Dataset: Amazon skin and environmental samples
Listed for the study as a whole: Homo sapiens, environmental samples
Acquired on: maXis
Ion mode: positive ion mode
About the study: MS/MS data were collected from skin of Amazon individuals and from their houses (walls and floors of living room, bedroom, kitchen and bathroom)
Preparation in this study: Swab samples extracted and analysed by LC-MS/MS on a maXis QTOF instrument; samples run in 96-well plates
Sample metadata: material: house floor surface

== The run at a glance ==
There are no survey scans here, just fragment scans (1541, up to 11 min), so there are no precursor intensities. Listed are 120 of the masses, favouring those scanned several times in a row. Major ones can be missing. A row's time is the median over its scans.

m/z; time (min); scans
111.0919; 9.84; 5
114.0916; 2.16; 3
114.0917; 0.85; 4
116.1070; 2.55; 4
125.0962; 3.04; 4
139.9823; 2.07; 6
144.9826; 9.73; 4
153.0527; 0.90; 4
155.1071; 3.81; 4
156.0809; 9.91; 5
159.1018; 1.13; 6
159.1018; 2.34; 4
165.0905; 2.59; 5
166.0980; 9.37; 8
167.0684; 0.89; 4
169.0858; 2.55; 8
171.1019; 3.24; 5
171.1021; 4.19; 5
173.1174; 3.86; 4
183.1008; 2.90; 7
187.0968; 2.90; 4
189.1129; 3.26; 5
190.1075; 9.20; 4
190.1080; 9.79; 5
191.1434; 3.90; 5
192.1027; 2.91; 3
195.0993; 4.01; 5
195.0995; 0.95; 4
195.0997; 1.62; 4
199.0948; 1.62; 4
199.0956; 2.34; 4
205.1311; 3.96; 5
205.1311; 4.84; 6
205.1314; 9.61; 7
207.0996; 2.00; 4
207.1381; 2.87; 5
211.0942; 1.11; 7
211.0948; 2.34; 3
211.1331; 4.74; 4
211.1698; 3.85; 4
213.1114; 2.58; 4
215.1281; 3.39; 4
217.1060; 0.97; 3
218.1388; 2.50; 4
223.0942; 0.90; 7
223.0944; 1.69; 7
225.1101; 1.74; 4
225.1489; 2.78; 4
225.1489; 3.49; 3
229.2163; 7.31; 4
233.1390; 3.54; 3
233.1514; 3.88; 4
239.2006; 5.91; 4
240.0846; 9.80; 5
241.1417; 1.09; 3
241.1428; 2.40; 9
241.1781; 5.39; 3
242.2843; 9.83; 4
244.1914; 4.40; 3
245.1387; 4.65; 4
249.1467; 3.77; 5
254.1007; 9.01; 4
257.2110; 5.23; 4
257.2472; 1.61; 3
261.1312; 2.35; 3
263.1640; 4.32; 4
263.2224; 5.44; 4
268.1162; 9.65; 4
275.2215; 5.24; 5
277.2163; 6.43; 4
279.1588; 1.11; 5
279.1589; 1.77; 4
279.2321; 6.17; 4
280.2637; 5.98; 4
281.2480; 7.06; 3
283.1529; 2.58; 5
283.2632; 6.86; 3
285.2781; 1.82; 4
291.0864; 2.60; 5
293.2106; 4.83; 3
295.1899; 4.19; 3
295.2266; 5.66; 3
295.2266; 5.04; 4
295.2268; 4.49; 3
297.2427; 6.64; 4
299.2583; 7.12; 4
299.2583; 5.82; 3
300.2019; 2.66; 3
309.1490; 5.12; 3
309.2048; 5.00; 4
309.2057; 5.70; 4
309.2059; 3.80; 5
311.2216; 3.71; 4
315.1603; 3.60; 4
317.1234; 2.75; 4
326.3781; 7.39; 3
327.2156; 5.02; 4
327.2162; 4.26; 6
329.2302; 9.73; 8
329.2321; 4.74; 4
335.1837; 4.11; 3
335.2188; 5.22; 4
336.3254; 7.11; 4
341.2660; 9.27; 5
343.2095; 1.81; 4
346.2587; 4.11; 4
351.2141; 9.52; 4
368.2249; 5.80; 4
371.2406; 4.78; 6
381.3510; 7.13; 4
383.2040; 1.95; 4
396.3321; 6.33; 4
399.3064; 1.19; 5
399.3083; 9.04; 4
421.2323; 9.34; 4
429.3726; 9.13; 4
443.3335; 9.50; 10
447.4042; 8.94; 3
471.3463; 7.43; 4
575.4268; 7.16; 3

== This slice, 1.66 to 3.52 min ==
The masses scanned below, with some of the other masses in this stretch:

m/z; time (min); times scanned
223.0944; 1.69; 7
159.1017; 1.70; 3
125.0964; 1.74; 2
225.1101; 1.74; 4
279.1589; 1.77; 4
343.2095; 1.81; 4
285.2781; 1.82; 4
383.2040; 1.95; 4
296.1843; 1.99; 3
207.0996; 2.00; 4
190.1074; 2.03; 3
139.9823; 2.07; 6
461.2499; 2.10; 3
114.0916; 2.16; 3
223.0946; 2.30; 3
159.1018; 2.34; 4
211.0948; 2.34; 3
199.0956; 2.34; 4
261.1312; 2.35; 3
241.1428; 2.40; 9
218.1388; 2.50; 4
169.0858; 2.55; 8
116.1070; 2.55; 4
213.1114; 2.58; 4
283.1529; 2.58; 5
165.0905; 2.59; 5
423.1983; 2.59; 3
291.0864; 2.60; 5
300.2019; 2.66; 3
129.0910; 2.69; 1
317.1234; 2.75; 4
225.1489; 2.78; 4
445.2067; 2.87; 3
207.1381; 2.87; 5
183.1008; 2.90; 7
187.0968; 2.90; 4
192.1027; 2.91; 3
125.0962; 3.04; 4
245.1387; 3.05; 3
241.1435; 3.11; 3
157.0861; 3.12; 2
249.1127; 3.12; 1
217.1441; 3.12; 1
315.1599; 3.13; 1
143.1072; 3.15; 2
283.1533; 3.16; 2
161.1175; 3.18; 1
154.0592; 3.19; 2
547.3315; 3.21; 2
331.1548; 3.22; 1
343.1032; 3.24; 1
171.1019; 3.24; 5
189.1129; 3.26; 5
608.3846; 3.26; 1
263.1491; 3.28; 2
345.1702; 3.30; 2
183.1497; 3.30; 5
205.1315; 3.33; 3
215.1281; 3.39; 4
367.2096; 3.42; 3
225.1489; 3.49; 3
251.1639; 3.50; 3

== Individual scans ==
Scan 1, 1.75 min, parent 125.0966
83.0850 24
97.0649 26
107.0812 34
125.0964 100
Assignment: Likely formula C8H12O ([M+H]+, ion C8H13O+). Estimated probability 0.75.
Chance of each structure for C8H12O [M+H]+: 6-Methyl-3,5-heptadien-2-one, CC(=O)C=CC=C(C)C: 0.06; 1,5-Octadien-3-one, C=CC(=O)CC=CCC: 0.05; 2-ethyl-3-methylcyclopent-2-en-1-one, CCC1=C(C)CCC1=O: 0.04; 1-(5-methylcyclopenten-1-yl)ethanone, CC(=O)C1=CCCC1C: 0.04; 2,3-Dimethyl-2-cyclohexen-1-one, CC1=C(C)C(=O)CCC1: 0.04; other: 0.77
Assigned peaks: 125.0964 C8H13O+ precursor; 97.0649 C6H9O+ (loss of C2H4); 83.0850 C6H11+ (loss of C2H2O)

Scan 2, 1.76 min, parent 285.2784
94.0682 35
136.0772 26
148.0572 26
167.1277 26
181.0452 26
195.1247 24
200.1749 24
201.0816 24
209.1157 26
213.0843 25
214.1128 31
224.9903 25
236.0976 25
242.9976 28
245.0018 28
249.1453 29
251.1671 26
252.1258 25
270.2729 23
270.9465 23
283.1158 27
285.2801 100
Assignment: Ion formula probably C18H37O2+. This scan alone may not settle the call. Much of the strong signal is not assigned to this ion.

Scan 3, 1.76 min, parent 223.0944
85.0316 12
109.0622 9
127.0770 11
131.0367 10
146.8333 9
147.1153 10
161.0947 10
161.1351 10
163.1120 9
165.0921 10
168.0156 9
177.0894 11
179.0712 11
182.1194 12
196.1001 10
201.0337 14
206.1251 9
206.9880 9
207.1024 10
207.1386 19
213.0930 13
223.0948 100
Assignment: Ion formula probably C10H16NaO4+. This scan alone may not settle the call.

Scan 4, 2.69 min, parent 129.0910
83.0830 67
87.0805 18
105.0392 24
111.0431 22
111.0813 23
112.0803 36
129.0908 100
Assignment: Composition C7H13O2+; not identified further. This scan alone may not settle the call.

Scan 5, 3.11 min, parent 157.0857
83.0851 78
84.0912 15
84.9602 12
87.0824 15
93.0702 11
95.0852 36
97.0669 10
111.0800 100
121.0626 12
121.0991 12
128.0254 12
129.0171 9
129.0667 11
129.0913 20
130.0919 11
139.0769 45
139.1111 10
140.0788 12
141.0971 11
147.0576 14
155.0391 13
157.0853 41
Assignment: Composition C8H13O3+; not identified further. This scan alone may not settle the call. Estimated probability 0.98.
Chance of each structure: Suberic acid, O=C(O)CCCCCCC(=O)O as [M+H-H2O]+: 0.12; 3,3,5-trimethyloxane-2,6-dione, CC1CC(C)(C)C(=O)OC1=O as [M+H]+: 0.06; 3,3,5,5-tetramethyloxolane-2,4-dione, CC1(C)OC(=O)C(C)(C)C1=O as [M+H]+: 0.04; other: 0.78
Assigned peaks: 157.0853 C8H13O3+ precursor; 129.0913 C7H13O2+ (loss of CO); 111.0800 C7H11O+ (loss of CH2O2); 95.0852 C7H11+ (loss of CH2O3); 93.0702 C7H9+ (loss of CH2O2 + H2O); 83.0851 C6H11+ (loss of C2H2O3)

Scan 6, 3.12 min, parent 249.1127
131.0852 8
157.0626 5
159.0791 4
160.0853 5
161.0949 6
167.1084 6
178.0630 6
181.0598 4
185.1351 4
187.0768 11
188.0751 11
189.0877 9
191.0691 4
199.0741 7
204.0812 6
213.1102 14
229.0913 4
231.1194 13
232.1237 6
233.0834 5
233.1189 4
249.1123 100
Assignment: Ion formula probably C14H17O4+. This scan alone may not settle the call.

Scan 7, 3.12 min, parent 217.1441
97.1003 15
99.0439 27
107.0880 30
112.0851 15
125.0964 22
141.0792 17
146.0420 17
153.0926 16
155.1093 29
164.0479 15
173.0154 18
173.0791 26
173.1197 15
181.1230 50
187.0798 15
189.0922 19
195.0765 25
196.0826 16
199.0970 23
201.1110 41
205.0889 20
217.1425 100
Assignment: Ion formula probably C11H21O4+. Much of the strong signal is not assigned to this ion.

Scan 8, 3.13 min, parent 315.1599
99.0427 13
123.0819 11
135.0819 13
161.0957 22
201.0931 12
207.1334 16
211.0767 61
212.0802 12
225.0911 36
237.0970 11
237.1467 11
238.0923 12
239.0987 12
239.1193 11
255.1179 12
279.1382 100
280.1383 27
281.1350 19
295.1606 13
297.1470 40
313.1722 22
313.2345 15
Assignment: Likely formula C19H22O4 ([M+H]+, ion C19H23O4+).

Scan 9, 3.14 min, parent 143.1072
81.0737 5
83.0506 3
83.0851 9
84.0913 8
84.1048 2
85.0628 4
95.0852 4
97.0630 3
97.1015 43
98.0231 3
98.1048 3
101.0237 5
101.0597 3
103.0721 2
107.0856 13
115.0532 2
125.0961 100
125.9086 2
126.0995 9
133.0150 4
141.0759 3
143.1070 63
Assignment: Likely formula C8H14O2 ([M+H]+, ion C8H15O2+). This scan alone may not settle the call. Estimated probability 0.92.
Chance of each structure for C8H14O2 [M+H]+: gamma-Octanolactone, CCCCC1CCC(=O)O1: 0.09; 3,6-Octanedione, CCC(=O)CCC(=O)CC: 0.04; 6-methylheptane-2,5-dione, CC(=O)CCC(=O)C(C)C: 0.03; 3-methylheptane-2,6-dione, CC(=O)CCC(C)C(C)=O: 0.03; 2,5-Octanedione, CCCC(=O)CCC(C)=O: 0.03; other: 0.78
Assigned peaks: 143.1070 C8H15O2+ precursor; 125.0961 C8H13O+ (loss of H2O); 107.0856 C8H11+ (loss of 2 H2O); 97.1015 C7H13+ (loss of CH2O2); 83.0851 C6H11+ (loss of C2H4O2)

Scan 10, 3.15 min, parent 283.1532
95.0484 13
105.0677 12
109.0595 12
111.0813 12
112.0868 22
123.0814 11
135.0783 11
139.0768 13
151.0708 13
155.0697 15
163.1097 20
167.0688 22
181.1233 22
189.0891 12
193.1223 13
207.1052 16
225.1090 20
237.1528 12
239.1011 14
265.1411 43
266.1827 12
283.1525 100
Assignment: Composition C15H23O5+; not identified further. This scan alone may not settle the call.

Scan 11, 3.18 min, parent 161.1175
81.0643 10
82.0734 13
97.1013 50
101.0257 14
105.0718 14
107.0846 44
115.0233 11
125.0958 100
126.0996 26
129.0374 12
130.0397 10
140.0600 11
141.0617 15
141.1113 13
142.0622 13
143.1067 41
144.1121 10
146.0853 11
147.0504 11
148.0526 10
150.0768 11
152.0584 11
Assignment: Likely formula C8H16O3 ([M+H]+, ion C8H17O3+). Estimated probability 0.83.
Chance of each structure for C8H16O3 [M+H]+: 2,5-dihydroxy-2-methylheptan-3-one, CCC(O)CC(=O)C(C)(C)O: 0.10; 1,2-dihydroxy-5-methylheptan-4-one, CCC(C)C(=O)CC(O)CO: 0.05; 3-Hydroxyoctanoic acid, CCCCCC(O)CC(=O)O: 0.05; other: 0.80
Assigned peaks: 143.1067 C8H15O2+ (loss of H2O); 125.0958 C8H13O+ (loss of 2 H2O); 107.0846 C8H11+ (loss of 3 H2O); 97.1013 C7H13+ (loss of CH2O2 + H2O)

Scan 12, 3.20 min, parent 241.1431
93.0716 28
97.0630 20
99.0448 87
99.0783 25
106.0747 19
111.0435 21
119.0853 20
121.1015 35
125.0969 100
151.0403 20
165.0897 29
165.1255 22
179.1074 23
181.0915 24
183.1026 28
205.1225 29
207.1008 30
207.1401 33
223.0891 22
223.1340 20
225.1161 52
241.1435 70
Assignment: Ion formula probably C13H21O4+.

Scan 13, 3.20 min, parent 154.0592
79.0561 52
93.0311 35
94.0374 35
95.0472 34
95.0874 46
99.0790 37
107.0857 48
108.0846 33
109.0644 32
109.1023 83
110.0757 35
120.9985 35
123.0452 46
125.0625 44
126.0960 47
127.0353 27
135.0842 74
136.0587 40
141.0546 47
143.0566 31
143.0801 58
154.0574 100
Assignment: Mass differences fit C2H4O2 to 94.0374.

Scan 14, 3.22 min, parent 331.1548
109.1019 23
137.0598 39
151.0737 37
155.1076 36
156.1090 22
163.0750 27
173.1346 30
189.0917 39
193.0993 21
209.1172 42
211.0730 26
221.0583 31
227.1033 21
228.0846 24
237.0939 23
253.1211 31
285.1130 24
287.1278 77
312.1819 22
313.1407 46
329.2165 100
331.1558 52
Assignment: Likely formula C19H22O5 ([M+H]+, ion C19H23O5+).

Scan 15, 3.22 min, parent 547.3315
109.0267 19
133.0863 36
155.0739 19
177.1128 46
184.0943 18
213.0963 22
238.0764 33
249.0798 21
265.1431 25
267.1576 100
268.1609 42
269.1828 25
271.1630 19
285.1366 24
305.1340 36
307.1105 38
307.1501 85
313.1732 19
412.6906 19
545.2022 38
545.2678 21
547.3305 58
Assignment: Ion formula probably C24H51O13+. This scan alone may not settle the call. Much of the strong signal is not assigned to this ion.

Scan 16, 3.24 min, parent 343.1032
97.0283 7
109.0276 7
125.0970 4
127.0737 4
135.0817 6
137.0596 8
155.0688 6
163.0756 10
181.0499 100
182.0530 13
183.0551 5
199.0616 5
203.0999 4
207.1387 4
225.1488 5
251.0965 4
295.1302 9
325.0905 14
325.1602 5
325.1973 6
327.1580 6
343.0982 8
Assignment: Likely formula C15H18O9 ([M+H]+, ion C15H19O9+). Estimated probability 0.79.
Assigned peaks: 325.0905 C15H17O8+ (loss of H2O); 181.0499 C9H9O4+; 163.0756 C10H11O2+; 137.0596 C8H9O2+; 125.0970 C8H13O+; 109.0276 C6H5O2+; 97.0283 C5H5O2+

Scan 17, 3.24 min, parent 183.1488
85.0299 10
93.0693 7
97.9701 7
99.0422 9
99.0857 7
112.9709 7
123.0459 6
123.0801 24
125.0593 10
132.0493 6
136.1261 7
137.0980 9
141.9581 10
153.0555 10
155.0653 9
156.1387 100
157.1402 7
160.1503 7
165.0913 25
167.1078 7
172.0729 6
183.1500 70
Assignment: Likely formula C10H18N2O ([M+H]+, ion C10H19N2O+). This scan alone may not settle the call. Estimated probability 0.82.
Assigned peaks: 183.1500 C10H19N2O+ precursor; 156.1387 C9H18NO+ (loss of HCN); 123.0801 C8H11O+ (loss of C2H8N2); 93.0693 C7H9+ (loss of C3H10N2O)

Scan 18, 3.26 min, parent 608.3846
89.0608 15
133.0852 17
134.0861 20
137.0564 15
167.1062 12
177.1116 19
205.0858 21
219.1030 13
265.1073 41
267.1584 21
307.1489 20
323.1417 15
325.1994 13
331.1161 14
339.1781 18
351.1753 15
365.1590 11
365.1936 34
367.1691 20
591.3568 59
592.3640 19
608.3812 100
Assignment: Tentatively HO-PEG13-OH, OCCOCCOCCOCCOCCOCCOCCOCCOCCOCCOCCOCCOCCO (C26H54O14, [M+NH4]+).

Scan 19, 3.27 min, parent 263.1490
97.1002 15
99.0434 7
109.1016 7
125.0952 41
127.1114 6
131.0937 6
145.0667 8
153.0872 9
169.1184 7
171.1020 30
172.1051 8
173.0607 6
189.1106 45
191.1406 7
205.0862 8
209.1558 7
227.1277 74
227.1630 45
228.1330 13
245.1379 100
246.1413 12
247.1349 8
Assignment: Tentatively the lipid MG 9:1;O2 (C12H22O6, [M+H]+). This scan alone may not settle the call. Estimated probability 0.68.
Assigned peaks: 245.1379 C12H21O5+ (loss of H2O); 227.1277 C12H19O4+ (loss of 2 H2O); 171.1020 C9H15O3+ (loss of C3H8O3); 127.1114 C8H15O+; 125.0952 C8H13O+; 109.1016 C8H13+; 99.0434 C5H7O2+; 97.1002 C7H13+

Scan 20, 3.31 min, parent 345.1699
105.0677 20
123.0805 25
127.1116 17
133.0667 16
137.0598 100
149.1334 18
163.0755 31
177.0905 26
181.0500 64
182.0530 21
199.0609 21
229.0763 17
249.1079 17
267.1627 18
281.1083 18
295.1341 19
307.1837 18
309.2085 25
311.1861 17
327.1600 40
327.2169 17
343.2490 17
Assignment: Likely formula C20H24O5 ([M+H]+, ion C20H25O5+).

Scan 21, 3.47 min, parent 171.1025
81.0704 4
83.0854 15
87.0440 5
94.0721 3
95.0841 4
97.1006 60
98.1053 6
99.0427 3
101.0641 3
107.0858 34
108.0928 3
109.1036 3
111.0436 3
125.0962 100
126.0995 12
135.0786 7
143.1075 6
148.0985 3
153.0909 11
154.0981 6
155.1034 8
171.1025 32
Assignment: Composition C9H15O3+; not identified further. Estimated probability 0.98.
Assigned peaks: 171.1025 C9H15O3+ precursor; 153.0909 C9H13O2+ (loss of H2O); 143.1075 C8H15O2+ (loss of CO); 125.0962 C8H13O+ (loss of CH2O2); 107.0858 C8H11+ (loss of CH2O2 + H2O); 97.1006 C7H13+ (loss of C2H2O3); 87.0440 C4H7O2+ (loss of C5H8O); 83.0854 C6H11+ (loss of C3H4O3); 81.0704 C6H9+ (loss of C3H6O3)

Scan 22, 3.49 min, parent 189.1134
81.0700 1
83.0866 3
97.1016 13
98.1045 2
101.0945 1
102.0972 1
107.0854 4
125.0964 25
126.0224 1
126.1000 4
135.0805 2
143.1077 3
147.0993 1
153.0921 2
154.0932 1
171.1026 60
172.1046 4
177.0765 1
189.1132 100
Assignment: Neutral formula C9H16O4 ([M+H]+); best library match Azelaic acid, SMILES O=C(O)CCCCCCCC(=O)O. In shorthand, FA 9:1;O2. Compound class: Fatty Acyls.
Assigned peaks: 189.1132 C9H17O4+ precursor; 171.1026 C9H15O3+ (loss of H2O); 143.1077 C8H15O2+ (loss of CH2O2); 135.0805 C9H11O+ (loss of 3 H2O); 125.0964 C8H13O+ (loss of CH2O2 + H2O); 107.0854 C8H11+; 97.1016 C7H13+ (loss of C2H4O4)

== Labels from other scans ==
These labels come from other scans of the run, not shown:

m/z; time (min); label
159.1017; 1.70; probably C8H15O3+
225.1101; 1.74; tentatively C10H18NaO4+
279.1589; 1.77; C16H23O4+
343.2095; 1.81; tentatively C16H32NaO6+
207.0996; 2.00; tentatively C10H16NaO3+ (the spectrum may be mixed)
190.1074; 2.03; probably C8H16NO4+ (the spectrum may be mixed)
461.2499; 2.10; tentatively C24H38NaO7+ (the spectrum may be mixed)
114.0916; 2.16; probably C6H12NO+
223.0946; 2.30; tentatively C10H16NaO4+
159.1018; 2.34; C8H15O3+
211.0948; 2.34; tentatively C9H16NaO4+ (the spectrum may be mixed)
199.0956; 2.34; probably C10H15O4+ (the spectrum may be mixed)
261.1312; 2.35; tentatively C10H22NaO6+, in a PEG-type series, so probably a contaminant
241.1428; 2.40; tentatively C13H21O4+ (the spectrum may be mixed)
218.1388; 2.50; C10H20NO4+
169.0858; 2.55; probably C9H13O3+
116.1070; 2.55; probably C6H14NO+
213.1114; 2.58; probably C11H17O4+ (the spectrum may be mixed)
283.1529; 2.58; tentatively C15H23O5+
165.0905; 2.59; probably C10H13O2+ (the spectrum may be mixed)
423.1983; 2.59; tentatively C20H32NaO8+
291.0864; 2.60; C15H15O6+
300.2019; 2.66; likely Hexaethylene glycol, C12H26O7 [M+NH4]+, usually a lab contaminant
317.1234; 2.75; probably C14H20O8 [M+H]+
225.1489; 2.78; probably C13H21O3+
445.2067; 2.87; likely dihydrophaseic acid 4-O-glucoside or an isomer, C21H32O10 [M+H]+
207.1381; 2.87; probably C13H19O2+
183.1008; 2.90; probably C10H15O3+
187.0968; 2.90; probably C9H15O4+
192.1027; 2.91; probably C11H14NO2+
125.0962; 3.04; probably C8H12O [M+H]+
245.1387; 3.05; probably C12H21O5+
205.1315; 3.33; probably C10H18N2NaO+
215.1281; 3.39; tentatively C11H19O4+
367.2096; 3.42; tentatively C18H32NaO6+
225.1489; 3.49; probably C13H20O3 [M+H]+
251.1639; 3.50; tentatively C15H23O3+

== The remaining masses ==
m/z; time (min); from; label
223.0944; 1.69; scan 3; tentatively C10H16NaO4+
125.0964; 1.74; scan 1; probably C8H12O [M+H]+
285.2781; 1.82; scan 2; tentatively C18H37O2+ (the spectrum may be mixed)
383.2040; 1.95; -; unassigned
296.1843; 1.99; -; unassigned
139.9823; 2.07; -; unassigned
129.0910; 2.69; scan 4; probably C7H13O2+
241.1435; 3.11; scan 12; tentatively C13H21O4+
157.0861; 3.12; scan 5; probably C8H13O3+
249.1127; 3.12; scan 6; tentatively C14H17O4+
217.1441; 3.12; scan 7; tentatively C11H21O4+ (the spectrum may be mixed)
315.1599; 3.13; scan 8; probably C19H22O4 [M+H]+
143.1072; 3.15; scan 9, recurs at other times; probably C8H14O2 [M+H]+ (perhaps background, or a peak's tail)
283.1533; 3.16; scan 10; probably C15H23O5+
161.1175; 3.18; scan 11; probably C8H16O3 [M+H]+
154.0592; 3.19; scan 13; unassigned
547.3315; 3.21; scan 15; tentatively C24H51O13+ (the spectrum may be mixed)
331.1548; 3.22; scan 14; probably C19H22O5 [M+H]+
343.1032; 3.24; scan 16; probably C15H18O9 [M+H]+
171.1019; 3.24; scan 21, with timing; probably [M+H-H2O]+ of the molecule that gives 189.1129 (putatively Azelaic acid)
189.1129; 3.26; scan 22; putatively Azelaic acid, C9H16O4 [M+H]+
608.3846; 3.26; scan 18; tentatively HO-PEG13-OH, C26H54O14 [M+NH4]+, usually a lab contaminant
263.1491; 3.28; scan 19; tentatively MG 9:1;O2, C12H22O6 [M+H]+
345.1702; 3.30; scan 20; probably C20H24O5 [M+H]+
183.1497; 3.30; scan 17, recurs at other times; probably C10H18N2O [M+H]+ (perhaps background, or a peak's tail)

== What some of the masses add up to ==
- At 3.26 min, 2 masses probably come from one molecule, putatively Azelaic acid (C9H16O4): 189.1129 [M+H]+ and 171.1019 [M+H-H2O]+.